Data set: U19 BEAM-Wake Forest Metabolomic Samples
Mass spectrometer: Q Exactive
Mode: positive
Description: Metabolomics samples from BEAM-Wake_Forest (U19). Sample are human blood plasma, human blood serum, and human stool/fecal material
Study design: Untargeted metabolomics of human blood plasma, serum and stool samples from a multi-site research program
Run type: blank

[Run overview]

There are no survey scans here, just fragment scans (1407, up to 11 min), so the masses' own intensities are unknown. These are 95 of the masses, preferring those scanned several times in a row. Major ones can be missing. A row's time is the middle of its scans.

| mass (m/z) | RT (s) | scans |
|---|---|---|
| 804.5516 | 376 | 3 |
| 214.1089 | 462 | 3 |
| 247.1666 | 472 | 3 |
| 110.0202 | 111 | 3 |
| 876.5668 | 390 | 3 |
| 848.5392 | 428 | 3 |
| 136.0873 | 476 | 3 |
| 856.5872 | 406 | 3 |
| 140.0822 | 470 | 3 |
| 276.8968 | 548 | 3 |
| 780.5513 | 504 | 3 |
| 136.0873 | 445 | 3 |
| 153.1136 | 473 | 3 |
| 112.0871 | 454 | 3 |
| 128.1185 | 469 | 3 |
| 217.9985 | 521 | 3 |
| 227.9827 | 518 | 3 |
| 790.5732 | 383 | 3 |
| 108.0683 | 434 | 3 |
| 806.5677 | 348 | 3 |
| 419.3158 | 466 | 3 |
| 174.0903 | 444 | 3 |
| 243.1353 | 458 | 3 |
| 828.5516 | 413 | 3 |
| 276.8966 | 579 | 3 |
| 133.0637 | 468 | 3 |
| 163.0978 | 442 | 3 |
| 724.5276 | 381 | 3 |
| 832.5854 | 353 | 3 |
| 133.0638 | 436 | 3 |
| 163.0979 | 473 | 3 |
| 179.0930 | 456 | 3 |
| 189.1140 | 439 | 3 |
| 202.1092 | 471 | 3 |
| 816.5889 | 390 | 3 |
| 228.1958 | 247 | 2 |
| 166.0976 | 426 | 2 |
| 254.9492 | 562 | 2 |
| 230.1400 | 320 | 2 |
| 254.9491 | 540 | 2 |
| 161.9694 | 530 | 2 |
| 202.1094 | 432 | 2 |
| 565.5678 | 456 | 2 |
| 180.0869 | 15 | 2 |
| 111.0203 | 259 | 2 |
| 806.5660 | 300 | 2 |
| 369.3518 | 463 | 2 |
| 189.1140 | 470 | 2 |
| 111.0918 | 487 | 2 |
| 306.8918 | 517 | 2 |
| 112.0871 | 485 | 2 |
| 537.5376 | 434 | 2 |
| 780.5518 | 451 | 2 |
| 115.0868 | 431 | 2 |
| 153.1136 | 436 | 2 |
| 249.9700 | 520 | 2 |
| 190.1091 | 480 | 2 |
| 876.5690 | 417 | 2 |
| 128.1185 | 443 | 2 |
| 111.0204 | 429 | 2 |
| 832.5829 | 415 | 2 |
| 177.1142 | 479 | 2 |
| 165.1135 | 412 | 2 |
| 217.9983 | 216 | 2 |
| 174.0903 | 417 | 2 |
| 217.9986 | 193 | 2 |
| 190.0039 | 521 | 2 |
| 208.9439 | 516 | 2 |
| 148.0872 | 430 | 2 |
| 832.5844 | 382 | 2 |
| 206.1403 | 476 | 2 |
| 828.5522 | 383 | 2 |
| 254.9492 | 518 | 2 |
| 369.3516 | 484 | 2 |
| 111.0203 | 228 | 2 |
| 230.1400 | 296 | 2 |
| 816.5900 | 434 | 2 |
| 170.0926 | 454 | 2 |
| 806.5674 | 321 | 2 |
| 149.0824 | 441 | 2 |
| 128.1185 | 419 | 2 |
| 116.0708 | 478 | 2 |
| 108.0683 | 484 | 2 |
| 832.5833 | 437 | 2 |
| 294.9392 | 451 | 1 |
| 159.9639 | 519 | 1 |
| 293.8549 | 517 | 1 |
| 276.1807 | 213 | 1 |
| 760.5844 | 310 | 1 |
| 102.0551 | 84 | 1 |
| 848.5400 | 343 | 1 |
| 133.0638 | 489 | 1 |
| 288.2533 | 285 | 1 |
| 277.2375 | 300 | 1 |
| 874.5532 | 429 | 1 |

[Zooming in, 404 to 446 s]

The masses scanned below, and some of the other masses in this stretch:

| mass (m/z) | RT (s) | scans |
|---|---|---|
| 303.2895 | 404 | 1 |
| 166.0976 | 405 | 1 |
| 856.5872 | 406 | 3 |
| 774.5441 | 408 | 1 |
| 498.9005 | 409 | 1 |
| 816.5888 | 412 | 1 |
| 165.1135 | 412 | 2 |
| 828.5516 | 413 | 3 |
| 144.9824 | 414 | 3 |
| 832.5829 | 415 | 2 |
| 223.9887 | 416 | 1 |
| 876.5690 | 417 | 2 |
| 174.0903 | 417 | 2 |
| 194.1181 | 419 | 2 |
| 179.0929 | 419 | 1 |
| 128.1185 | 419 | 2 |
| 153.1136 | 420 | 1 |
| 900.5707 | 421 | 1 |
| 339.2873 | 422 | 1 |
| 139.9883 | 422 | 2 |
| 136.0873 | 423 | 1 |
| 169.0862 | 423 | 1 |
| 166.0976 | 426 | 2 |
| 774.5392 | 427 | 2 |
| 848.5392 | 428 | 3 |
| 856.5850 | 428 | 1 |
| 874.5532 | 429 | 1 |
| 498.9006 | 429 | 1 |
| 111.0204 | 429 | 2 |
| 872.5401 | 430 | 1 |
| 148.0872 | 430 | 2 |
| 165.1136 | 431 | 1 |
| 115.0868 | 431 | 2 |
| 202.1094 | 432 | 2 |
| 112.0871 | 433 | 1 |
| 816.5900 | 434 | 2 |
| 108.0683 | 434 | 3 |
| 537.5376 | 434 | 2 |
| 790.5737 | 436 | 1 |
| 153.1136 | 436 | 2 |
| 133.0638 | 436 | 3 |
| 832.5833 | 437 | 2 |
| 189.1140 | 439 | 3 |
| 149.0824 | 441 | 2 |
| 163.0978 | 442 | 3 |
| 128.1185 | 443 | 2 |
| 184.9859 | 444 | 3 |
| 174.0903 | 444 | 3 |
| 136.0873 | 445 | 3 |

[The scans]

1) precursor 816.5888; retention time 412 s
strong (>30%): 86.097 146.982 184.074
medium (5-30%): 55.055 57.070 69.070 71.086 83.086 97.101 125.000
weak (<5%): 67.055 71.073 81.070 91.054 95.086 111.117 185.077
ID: Tentative composition C46H84NNaO7P+. Class: Glycerophospholipids.
Fragment ions: 55.055 C4H7+; 57.070 C4H9+; 69.070 C5H9+; 71.086 C5H11+; 83.086 C6H11+; 86.097 C5H12N+; 97.101 C7H13+; 146.982 C2H5NaO4P+

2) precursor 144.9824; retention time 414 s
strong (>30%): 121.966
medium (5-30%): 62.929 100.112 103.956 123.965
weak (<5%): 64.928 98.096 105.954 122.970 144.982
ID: Reads as inorganic or metal-containing ion.

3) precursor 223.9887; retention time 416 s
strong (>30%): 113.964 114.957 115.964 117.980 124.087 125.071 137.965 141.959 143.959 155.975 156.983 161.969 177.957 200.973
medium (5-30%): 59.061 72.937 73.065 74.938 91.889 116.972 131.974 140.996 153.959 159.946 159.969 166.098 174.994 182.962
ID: Reads as inorganic or metal-containing ion.

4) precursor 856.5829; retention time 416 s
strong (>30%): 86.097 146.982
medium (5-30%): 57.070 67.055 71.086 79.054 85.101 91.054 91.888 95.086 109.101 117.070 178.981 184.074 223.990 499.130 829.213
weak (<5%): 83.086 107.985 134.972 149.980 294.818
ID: Probably PC 40:6, C48H84NO8P, as [M+Na]+.
Fragment ions: 57.070 C4H9+; 67.055 C5H7+; 71.086 C5H11+; 79.054 C6H7+; 83.086 C6H11+; 85.101 C6H13+; 86.097 C5H12N+; 91.054 C7H7+; 95.086 C7H11+; 107.985 CH3NO3P+; 109.101 C8H13+; 117.070 C9H9+; 146.982 C2H5NaO4P+; 149.980 C4HNNaO4+

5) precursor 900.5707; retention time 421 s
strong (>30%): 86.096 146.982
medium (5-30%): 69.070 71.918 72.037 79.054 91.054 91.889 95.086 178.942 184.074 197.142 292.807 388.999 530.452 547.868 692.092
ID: Tentative composition C49H84NNaO10P+. This ion alone may not settle the call.
Fragment ions: 69.070 C5H9+; 79.054 C6H7+; 86.096 C5H12N+; 91.054 C7H7+; 95.086 C7H11+; 146.982 C2H5NaO4P+

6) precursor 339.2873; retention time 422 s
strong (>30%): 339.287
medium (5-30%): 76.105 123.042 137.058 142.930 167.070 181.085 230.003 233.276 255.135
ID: Tentatively the lipid MG O-16:0 (C19H40O3, [M+Na]+).

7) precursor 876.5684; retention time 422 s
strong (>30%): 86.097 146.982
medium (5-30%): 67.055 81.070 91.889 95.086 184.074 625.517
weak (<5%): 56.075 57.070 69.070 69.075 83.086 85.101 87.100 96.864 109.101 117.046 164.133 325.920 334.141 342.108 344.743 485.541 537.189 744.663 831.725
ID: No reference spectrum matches. Formula: undetermined.

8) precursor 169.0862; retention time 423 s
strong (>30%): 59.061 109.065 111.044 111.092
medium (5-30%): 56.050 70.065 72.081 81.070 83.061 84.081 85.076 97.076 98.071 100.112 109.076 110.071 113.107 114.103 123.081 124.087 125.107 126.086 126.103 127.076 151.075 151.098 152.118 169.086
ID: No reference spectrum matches. Formula: undetermined. Mass differences fit C2H2O to 127.076, CH2O2 to 123.081, C2H4O2 to 109.065.

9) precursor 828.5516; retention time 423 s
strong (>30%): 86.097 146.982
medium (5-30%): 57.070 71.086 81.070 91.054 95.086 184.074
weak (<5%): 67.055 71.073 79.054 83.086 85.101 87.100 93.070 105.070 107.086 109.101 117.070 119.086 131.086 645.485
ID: Probably PC 38:6, C46H80NO8P, as [M+Na]+.
Fragment ions: 57.070 C4H9+; 67.055 C5H7+; 71.086 C5H11+; 81.070 C6H9+; 85.101 C6H13+; 86.097 C5H12N+; 91.054 C7H7+; 93.070 C7H9+; 95.086 C7H11+; 105.070 C8H9+; 131.086 C10H11+; 146.982 C2H5NaO4P+

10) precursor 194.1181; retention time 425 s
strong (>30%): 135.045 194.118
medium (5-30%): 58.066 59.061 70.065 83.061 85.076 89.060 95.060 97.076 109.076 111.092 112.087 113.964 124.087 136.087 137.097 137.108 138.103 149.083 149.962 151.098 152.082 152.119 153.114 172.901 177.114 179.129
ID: Tentative composition C11H16NO2+. This scan alone may not settle the call.

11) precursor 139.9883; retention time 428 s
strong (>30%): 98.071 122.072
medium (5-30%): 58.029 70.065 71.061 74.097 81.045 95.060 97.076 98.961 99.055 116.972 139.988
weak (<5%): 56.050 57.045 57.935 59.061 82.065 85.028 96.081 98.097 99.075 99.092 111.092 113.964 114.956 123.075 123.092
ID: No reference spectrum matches. Formula: undetermined.

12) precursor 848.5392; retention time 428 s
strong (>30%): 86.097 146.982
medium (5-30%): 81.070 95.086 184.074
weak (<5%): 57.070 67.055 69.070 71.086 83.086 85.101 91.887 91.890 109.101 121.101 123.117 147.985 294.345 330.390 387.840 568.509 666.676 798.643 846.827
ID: Tentative composition C45H80NNaO10P+. This ion alone may not settle the call.
Fragment ions: 57.070 C4H9+; 81.070 C6H9+; 86.097 C5H12N+; 95.086 C7H11+; 109.101 C8H13+; 146.982 C2H5NaO4P+

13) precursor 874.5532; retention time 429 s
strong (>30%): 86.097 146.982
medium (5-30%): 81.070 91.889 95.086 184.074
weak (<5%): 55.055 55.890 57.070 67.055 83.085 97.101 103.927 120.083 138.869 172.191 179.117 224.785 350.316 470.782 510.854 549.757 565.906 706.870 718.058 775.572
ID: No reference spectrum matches. Formula: undetermined.

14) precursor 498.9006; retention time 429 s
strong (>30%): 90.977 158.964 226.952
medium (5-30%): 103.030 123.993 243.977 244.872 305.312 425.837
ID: Reads as salt cluster ion.

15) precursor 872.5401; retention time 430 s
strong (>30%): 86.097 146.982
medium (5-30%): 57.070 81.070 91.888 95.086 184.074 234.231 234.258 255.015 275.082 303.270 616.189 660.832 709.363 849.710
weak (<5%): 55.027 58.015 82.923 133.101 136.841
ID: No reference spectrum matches. Formula: undetermined.

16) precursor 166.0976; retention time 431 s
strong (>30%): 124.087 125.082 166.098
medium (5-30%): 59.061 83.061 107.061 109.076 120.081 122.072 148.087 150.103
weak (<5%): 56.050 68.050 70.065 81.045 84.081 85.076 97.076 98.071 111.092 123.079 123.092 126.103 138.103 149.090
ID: C8H12N3O+; most likely C8H11N3O as [M+H]+. No structure assigned.
Ranked candidates for C8H11N3O [M+H]+: N-(2,5-dimethylpyrimidin-4-yl)acetamide, CC(=O)Nc1nc(C)ncc1C (in silico) 0.09; CC(=O)Nc1cnc(C)nc1C (in silico) 0.04; CC(=O)Nc1nc(C)cnc1C (in silico) 0.04; something else 0.83
Fragment ions: 59.061 C2H7N2+; 83.061 C4H7N2+; 107.061 C6H7N2+; 109.076 C6H9N2+; 111.092 C6H11N2+; 122.072 C6H8N3+; 124.087 C6H10N3+; 148.087 C8H10N3+; 166.098 C8H12N3O+ (precursor)

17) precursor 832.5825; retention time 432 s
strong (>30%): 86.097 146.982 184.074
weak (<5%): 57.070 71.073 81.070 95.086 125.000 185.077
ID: Tentative composition C46H84NNaO8P+. Class: Glycerophospholipids.
Fragment ions: 86.097 C5H12N+; 146.982 C2H5NaO4P+

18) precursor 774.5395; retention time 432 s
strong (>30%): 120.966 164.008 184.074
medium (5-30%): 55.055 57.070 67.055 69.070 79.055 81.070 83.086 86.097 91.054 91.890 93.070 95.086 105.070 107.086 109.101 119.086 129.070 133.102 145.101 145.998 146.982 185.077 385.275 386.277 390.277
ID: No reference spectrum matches. Formula: undetermined.

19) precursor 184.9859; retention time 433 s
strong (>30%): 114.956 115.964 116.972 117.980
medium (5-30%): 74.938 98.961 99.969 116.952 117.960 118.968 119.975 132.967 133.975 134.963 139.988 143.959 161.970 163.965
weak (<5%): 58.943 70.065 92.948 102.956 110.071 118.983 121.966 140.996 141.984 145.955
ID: Reads as inorganic or metal-containing ion. This scan alone may not settle the call.

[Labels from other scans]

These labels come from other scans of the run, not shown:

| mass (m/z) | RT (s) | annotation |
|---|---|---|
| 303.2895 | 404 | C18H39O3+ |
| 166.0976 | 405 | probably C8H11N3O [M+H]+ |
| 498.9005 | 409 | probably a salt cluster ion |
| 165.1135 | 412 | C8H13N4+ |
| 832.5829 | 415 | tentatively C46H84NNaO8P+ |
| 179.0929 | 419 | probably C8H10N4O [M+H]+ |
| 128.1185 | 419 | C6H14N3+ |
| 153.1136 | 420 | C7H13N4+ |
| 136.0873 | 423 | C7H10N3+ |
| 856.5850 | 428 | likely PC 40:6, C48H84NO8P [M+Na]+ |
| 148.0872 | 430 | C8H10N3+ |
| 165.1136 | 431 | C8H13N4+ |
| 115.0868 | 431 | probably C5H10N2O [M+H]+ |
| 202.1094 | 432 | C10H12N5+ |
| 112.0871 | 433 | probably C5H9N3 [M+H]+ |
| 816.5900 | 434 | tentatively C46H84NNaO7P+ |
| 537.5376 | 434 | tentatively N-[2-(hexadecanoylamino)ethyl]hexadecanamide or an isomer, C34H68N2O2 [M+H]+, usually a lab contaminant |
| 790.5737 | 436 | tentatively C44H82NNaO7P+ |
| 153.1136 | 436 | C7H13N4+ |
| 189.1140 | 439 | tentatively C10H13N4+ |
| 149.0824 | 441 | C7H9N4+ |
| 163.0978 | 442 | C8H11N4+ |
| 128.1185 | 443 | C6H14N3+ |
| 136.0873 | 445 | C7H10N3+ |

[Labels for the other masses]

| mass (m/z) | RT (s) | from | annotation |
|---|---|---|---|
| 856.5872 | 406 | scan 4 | likely PC 40:6, C48H84NO8P [M+Na]+ |
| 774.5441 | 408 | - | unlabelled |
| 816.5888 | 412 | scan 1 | tentatively C46H84NNaO7P+ |
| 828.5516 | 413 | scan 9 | likely PC 38:6, C46H80NO8P [M+Na]+ |
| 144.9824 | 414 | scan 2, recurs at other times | probably an inorganic or metal-containing ion (perhaps background, or a peak's tail) |
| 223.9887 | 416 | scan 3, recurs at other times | probably an inorganic or metal-containing ion (perhaps background, or a peak's tail) |
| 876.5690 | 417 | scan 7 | unlabelled |
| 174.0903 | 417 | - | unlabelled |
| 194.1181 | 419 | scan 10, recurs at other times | tentatively C11H16NO2+ (perhaps background, or a peak's tail) |
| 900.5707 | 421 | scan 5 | tentatively C49H84NNaO10P+ |
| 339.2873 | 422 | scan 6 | tentatively MG O-16:0, C19H40O3 [M+Na]+ |
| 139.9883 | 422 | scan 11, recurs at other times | unlabelled (perhaps background, or a peak's tail) |
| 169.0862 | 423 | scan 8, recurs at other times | unlabelled (perhaps background, or a peak's tail) |
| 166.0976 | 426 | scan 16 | probably C8H11N3O [M+H]+ |
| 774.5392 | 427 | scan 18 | unlabelled |
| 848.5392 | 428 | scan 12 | tentatively C45H80NNaO10P+ |
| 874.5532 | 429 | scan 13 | unlabelled |
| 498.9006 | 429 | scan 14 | probably a salt cluster ion |
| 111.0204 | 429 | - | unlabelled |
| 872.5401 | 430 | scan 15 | unlabelled |
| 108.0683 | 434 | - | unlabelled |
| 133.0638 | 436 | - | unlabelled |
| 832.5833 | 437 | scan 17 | tentatively C46H84NNaO8P+ |
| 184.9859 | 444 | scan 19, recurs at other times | probably an inorganic or metal-containing ion (perhaps background, or a peak's tail) |
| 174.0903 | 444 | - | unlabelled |